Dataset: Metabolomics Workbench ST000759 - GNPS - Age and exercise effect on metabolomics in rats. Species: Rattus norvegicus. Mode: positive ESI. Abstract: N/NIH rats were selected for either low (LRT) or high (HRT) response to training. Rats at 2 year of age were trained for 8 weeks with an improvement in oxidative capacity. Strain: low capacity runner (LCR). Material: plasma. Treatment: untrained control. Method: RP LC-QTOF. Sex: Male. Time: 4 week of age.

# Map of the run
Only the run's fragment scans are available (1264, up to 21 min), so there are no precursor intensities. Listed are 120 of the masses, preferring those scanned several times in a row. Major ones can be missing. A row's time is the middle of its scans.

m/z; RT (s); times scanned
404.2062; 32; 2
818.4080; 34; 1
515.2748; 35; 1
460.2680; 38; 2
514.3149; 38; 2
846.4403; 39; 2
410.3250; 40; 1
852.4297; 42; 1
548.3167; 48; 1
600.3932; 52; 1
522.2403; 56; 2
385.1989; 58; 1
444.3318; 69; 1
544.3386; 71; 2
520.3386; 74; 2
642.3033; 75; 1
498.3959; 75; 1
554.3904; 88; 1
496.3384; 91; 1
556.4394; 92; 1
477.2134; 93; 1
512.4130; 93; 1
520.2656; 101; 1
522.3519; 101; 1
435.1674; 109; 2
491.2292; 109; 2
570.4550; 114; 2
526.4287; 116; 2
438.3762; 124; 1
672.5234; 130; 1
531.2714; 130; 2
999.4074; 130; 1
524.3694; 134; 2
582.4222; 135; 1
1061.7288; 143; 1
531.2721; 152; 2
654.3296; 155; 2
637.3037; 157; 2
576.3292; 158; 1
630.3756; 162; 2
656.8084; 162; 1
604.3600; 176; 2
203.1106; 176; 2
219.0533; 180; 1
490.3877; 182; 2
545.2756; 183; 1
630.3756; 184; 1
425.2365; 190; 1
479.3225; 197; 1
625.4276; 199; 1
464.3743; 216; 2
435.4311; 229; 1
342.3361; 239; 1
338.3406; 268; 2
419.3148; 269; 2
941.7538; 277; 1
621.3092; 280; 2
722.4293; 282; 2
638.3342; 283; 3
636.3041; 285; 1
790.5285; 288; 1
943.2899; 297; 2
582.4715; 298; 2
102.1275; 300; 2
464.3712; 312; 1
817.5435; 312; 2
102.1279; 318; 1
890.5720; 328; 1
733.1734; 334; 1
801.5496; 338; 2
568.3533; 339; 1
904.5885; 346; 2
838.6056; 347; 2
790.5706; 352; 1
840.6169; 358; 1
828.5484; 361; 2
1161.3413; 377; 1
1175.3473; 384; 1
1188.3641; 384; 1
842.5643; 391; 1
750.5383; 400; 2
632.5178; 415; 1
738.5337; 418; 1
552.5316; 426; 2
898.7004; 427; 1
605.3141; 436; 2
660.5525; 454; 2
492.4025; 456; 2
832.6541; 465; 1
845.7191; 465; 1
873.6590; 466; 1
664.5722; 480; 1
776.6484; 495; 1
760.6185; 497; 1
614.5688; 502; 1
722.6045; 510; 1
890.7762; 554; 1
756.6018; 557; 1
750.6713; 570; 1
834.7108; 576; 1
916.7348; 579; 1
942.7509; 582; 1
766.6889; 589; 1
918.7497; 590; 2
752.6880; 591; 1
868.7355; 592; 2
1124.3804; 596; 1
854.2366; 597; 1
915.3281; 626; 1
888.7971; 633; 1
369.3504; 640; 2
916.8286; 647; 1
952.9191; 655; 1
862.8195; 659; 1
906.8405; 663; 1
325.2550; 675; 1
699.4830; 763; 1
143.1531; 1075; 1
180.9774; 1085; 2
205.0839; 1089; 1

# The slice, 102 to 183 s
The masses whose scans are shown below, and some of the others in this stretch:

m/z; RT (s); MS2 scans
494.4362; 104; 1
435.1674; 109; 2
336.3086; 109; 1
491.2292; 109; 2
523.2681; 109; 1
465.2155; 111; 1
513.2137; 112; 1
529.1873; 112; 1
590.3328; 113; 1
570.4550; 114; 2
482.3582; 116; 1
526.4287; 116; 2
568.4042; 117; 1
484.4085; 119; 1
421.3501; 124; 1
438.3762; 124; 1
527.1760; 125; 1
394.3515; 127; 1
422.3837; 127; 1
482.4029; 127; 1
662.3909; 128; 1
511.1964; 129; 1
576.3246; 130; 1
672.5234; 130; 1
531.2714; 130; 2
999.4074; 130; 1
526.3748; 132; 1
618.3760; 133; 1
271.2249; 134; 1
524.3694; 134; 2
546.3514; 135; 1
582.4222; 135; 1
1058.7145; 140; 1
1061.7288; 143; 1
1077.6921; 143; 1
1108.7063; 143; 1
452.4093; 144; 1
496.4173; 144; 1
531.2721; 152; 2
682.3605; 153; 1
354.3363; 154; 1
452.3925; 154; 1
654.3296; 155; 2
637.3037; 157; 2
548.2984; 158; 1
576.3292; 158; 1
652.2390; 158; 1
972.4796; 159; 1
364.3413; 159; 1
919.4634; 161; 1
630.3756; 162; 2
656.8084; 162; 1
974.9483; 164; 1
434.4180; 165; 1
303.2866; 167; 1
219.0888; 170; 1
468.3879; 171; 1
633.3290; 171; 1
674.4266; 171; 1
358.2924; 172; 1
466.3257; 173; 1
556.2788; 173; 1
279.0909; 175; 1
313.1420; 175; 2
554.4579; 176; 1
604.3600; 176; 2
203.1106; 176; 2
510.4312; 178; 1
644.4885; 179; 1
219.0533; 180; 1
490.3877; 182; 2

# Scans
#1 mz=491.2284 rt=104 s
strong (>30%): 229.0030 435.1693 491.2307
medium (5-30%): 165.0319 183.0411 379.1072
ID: Best ion formula, uncertain: C23H41O7P2+. Estimated probability 0.59.
Peak formulas, by exact mass: 165.0319 = C5H10O4P+; 229.0030 = C5H11O6P2+; 379.1072 = C15H25O7P2+; 435.1693 = C19H33O7P2+ loss of C4H8; 491.2307 = precursor

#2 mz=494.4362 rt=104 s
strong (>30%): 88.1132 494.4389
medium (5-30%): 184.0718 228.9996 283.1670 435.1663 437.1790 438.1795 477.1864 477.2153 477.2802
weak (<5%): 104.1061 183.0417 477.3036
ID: Low-mass fragments fit 104.1061 C5H14NO+, 88.1132 C5H14N+.

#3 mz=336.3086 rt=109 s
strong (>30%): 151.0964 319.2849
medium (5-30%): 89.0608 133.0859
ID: [M+NH4]+ of C18H38O4; probably Triethylene Glycol Monododecyl Ether, CCCCCCCCCCCCOCCOCCOCCO or a near isomer. Estimated probability 0.80. Likely class: Organooxygen compounds.
Peak formulas, by exact mass: 151.0964 = C6H15O4+; 319.2849 = C18H39O4+ loss of NH3

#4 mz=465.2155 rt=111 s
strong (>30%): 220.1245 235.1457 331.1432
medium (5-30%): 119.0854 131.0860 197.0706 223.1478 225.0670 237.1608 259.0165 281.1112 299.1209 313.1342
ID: Low-mass fragments fit 131.0860 C10H11+, 119.0854 C9H11+.

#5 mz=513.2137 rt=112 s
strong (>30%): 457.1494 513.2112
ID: Ranked ion formulas (unconfirmed): C25H37O9S+, score 0.09.

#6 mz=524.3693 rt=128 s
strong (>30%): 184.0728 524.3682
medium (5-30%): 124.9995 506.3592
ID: C26H54NO7P, seen as [M+H]+: LPC 18:0.
Peak formulas, by exact mass: 184.0728 = C5H15NO4P+; 506.3592 = C26H53NO6P+ loss of H2O; 524.3682 = precursor

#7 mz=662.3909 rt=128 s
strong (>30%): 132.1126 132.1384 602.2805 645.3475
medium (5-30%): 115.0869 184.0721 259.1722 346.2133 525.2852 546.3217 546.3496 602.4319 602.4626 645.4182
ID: Low-mass fragments fit 132.1384 C7H18NO+, 132.1126 C5H14N3O+, 115.0869 C5H11N2O+.

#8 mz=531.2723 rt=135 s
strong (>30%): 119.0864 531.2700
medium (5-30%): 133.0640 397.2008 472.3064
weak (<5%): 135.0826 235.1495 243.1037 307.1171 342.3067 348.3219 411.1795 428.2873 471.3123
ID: Best ion formula, uncertain: C33H39O6+. Another ion of the same compound would help confirm this. Estimated probability 0.65.
Peak formulas, by exact mass: 119.0864 = C9H11+; 133.0640 = C9H9O+; 235.1495 = C18H19+; 307.1171 = C16H19O6+; 397.2008 = C24H29O5+; 411.1795 = C24H27O6+; 531.2700 = precursor

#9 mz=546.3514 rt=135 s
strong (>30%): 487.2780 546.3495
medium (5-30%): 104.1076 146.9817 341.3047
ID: Appears at about the same time as scan 6, and together they fit one molecule, C26H54NO7P, as [M+H]+ there and [M+Na]+ here. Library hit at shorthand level: LPC 18:0 | C26H54NO7P | [M+Na]+. Belongs to lysophosphatidylcholine.
Peak formulas, by exact mass: 104.1076 = C5H14NO+; 146.9817 = C2H5NaO4P+; 341.3047 = C21H41O3+; 487.2780 = C23H45NaO7P+ loss of C3H9N; 546.3495 = precursor

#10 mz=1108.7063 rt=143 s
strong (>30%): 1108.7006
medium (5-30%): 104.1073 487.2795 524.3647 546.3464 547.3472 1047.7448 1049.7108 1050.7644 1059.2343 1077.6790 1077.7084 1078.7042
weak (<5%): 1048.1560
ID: Mass differences fit CH2O to 1078.7042. Low-mass fragments fit 104.1073 C5H14NO+. Often a marker: 104.1073 (choline); isomers are possible.

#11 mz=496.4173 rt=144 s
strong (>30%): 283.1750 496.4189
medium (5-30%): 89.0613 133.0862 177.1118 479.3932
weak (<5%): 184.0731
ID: Ion C26H58NO7+, likely [M+NH4]+ of C26H54O7; structure open. Estimated probability 0.99. Likely class: Organooxygen compounds.
Peak formulas, by exact mass: 283.1750 = C12H27O7+; 479.3932 = C26H55O7+ loss of NH3; 496.4189 = precursor

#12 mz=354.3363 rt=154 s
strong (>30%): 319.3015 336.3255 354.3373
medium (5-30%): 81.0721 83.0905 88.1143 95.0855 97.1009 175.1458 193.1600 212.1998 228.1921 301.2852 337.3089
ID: Composition C22H44NO2+; not identified further. Estimated probability 1.00.
Peak formulas, by exact mass: 95.0855 = C7H11+; 97.1009 = C7H13+; 193.1600 = C13H21O+; 212.1998 = C13H26NO+; 319.3015 = C22H39O+ loss of H2O + NH3; 336.3255 = C22H42NO+ loss of H2O; 337.3089 = C22H41O2+ loss of NH3; 354.3373 = precursor

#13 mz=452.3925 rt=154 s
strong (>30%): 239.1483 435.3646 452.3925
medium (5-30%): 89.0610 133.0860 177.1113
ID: Ion C24H54NO6+, likely [M+NH4]+ of C24H50O6; structure open. Estimated probability 0.98. Likely class: Organooxygen compounds.
Candidates for C24H50O6 [M+NH4]+, with the chance of each: CCCCCCCCCCCCCCOCCOCCOCCOCCOCCO, p=0.43; CCCCCCCCCCCCC(C)OCCOCCOCCOCCOCCO (in silico), p=0.05; something else, p=0.52
Peak formulas, by exact mass: 239.1483 = C10H23O6+; 452.3925 = precursor

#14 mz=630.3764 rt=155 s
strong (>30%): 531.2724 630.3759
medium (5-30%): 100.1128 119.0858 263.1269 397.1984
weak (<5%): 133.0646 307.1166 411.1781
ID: Low-mass fragments fit 119.0858 C9H11+, 100.1128 C6H14N+. Ranked ion formulas (unconfirmed): C39H52NO6+, score 0.19; C32H57NO9P+, score 0.11.

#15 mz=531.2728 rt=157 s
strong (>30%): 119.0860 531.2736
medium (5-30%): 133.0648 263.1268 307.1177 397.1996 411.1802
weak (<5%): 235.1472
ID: Best ion formula, uncertain: C33H39O6+. Another ion of the same compound would help confirm this. Estimated probability 0.88.
Peak formulas, by exact mass: 119.0860 = C9H11+; 133.0648 = C9H9O+; 235.1472 = C18H19+; 263.1268 = C15H19O4+; 307.1177 = C16H19O6+; 397.1996 = C24H29O5+; 411.1802 = C24H27O6+; 531.2736 = precursor

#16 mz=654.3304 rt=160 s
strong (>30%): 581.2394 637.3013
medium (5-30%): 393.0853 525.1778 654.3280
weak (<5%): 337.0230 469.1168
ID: [M+NH4]+ of C33H50O8P2; best candidate, uncertain: CC(C)(C)c1ccc(OP2(=O)OCC3(CO2)COP(=O)(Oc2ccc(C(C)(C)C)cc2C(C)(C)C)OC3)c(C(C)(C)C)c1. Estimated probability 0.63.
Candidates for C33H50O8P2 [M+NH4]+, with the chance of each: CC(C)(C)c1ccc(OP2(=O)OCC3(CO2)COP(=O)(Oc2ccc(C(C)(C)C)cc2C(C)(C)C)OC3)c(C(C)(C)C)c1, p=0.63; something else, p=0.37
Peak formulas, by exact mass: 337.0230 = C11H15O8P2+; 393.0853 = C15H23O8P2+; 469.1168 = C21H27O8P2+; 525.1778 = C25H35O8P2+; 581.2394 = C29H43O8P2+ loss of C4H11N; 637.3013 = C33H51O8P2+ loss of NH3; 654.3280 = precursor

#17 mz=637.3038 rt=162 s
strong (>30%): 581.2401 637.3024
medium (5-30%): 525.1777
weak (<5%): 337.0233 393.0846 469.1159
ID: Appears at about the same time as scan 16, and together they fit one molecule, C33H50O8P2, as [M+NH4]+ there and [M+H]+ here. So this ion is probably C33H51O8P2+.
Peak formulas, by exact mass: 337.0233 = C11H15O8P2+; 393.0846 = C15H23O8P2+; 469.1159 = C21H27O8P2+; 525.1777 = C25H35O8P2+; 581.2401 = C29H43O8P2+ loss of C4H8; 637.3024 = precursor

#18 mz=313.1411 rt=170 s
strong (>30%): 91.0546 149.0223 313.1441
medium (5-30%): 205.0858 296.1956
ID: [M+H]+ of C19H20O4; probably Benzyl butyl phthalate, CCCCOC(=O)c1ccccc1C(=O)OCc1ccccc1 or a near isomer. Estimated probability 0.81. Likely class: Benzene and substituted derivatives.
Candidates for C19H20O4 [M+H]+, with the chance of each: Benzyl butyl phthalate, CCCCOC(=O)c1ccccc1C(=O)OCc1ccccc1, p=0.45; something else, p=0.55
Peak formulas, by exact mass: 91.0546 = C7H7+; 149.0223 = C8H5O3+; 205.0858 = C12H13O3+; 313.1441 = precursor

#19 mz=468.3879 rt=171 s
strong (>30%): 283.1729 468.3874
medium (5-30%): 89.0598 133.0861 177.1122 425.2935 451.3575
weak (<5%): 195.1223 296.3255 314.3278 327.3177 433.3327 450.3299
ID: Best ion formula, uncertain: C24H54NO7+. The call may need more than this one scan.

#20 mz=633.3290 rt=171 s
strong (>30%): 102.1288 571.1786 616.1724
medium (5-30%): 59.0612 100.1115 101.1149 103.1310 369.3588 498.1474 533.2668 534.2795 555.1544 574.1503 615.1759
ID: Low-mass fragments fit 102.1288 C6H16N+, 100.1115 C6H14N+, 59.0612 C2H7N2+.

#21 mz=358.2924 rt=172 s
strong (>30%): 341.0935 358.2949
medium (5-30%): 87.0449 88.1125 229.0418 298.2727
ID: Best ion formula, uncertain: C20H40NO4+. The call may need more than this one scan.

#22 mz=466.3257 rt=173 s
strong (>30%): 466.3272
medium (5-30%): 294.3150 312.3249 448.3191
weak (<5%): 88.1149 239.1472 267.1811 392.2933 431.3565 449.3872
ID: Ion C23H49NO6P+, likely [M+H]+ of C23H48NO6P; structure open. Estimated probability 0.96.
Peak formulas, by exact mass: 294.3150 = C20H40N+; 312.3249 = C20H42NO+; 392.2933 = C20H43NO4P+ loss of C3H6O2; 448.3191 = C23H47NO5P+ loss of H2O; 466.3272 = precursor

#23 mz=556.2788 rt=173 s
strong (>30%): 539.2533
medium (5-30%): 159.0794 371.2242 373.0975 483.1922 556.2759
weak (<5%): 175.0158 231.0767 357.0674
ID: Mass differences fit NH3 to 539.2533. Ranked ion formulas (unconfirmed): C30H39FN3O6+, score 0.15.

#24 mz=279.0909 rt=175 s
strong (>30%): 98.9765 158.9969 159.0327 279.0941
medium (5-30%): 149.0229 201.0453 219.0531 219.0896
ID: Reads as metal adduct ion. Estimated probability 0.62.

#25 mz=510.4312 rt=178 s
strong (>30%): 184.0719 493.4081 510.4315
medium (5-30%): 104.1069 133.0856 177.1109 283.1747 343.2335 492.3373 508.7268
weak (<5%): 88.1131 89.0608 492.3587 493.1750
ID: Mass differences fit NH3 to 493.4081. Low-mass fragments fit 104.1069 C5H14NO+, 89.0608 C4H9O2+, 88.1131 C5H14N+. Often a marker: 104.1069 (choline); isomers are possible.

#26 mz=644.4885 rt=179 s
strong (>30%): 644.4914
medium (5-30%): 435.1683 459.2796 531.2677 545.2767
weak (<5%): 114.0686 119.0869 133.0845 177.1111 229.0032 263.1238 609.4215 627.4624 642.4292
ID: Mass differences fit NH3 to 627.4624.

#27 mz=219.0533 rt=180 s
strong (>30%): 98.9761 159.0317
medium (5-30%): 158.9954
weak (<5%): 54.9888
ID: Reads as metal adduct ion. Estimated probability 0.60.

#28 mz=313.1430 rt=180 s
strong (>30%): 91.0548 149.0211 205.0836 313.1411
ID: Best ion formula, uncertain: C19H21O4+. Another ion of the same compound would help confirm this. Much of the strong signal is not assigned to this ion.

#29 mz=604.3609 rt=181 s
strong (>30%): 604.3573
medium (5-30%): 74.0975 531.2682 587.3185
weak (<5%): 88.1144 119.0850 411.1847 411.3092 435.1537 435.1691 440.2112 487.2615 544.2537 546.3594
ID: Low-mass fragments fit 119.0850 C9H11+, 74.0975 C4H12N+.

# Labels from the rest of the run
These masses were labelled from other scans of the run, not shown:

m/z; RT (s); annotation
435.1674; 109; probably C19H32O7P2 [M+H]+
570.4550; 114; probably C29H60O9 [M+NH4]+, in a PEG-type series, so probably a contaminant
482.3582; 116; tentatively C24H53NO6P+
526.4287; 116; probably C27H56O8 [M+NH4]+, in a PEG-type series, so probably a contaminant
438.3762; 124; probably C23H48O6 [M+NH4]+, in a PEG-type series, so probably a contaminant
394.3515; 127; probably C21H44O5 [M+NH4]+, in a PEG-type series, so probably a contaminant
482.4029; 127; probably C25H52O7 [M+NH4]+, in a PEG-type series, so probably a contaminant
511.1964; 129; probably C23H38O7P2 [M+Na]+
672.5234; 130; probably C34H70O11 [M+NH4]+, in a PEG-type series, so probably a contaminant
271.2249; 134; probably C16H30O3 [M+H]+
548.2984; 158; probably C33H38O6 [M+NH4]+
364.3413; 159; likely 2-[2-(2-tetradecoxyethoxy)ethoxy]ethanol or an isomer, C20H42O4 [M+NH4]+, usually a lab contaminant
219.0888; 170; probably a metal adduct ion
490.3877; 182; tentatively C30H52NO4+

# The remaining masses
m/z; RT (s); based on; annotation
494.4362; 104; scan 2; no label
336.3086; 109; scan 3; likely Triethylene Glycol Monododecyl Ether or an isomer, C18H38O4 [M+NH4]+, usually a lab contaminant
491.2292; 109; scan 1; tentatively C23H41O7P2+
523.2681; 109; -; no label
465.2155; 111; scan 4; no label
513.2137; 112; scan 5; no label
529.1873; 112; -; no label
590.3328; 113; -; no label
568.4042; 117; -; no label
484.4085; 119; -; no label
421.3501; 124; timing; probably [M+H]+ of the molecule that gives 438.3762 (C23H48O6), in a PEG-type series, so probably a contaminant
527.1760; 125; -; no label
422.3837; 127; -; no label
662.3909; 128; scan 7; no label
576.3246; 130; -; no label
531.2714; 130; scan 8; tentatively C33H39O6+
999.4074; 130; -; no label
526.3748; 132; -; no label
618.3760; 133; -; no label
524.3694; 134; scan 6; putatively LPC 18:0, C26H54NO7P [M+H]+
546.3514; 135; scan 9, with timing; probably [M+Na]+ of the molecule that gives 524.3694 (putatively LPC 18:0)
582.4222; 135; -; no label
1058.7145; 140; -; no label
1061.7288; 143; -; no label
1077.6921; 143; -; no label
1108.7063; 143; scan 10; no label
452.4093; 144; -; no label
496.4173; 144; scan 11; probably C26H54O7 [M+NH4]+, in a PEG-type series, so probably a contaminant
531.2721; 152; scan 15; tentatively C33H39O6+
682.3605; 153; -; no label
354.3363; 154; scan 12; C22H44NO2+
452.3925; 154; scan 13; probably C24H50O6 [M+NH4]+, in a PEG-type series, so probably a contaminant
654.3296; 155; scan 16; tentatively CC(C)(C)c1ccc(OP2(=O)OCC3(CO2)COP(=O)(Oc2ccc(C(C)(C)C)cc2C(C)(C)C)OC3)c(C(C)(C)C)c1, C33H50O8P2 [M+NH4]+, usually a lab contaminant
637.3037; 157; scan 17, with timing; probably [M+H]+ of the molecule that gives 654.3296 (C33H50O8P2), usually a lab contaminant
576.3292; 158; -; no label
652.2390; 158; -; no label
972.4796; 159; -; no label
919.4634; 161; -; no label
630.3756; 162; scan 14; no label
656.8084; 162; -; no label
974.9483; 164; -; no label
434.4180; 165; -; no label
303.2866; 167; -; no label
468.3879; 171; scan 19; tentatively C24H54NO7+
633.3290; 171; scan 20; no label
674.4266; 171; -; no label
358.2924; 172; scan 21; tentatively C20H40NO4+
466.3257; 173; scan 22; probably C23H48NO6P [M+H]+
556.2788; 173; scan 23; no label
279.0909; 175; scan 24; probably a metal adduct ion
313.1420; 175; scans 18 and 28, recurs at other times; likely Benzyl butyl phthalate or an isomer, C19H20O4 [M+H]+, usually a lab contaminant (perhaps background, or a peak's tail)
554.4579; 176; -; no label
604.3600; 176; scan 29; no label
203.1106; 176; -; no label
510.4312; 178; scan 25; no label
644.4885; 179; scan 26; no label
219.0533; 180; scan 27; probably a metal adduct ion

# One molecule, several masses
- At 124 s, 2 masses probably come from one molecule, C23H48O6, in a PEG-type series, so probably a contaminant: 438.3762 [M+NH4]+ and 421.3501 [M+H]+.
- At 134 s, 2 masses probably come from one molecule, putatively LPC 18:0 (C26H54NO7P): 524.3694 [M+H]+ and 546.3514 [M+Na]+.
- At 155 s, 2 masses probably come from one molecule, tentatively CC(C)(C)c1ccc(OP2(=O)OCC3(CO2)COP(=O)(Oc2ccc(C(C)(C)C)cc2C(C)(C)C)OC3)c(C(C)(C)C)c1 (C33H50O8P2), usually a lab contaminant: 654.3296 [M+NH4]+ and 637.3037 [M+H]+.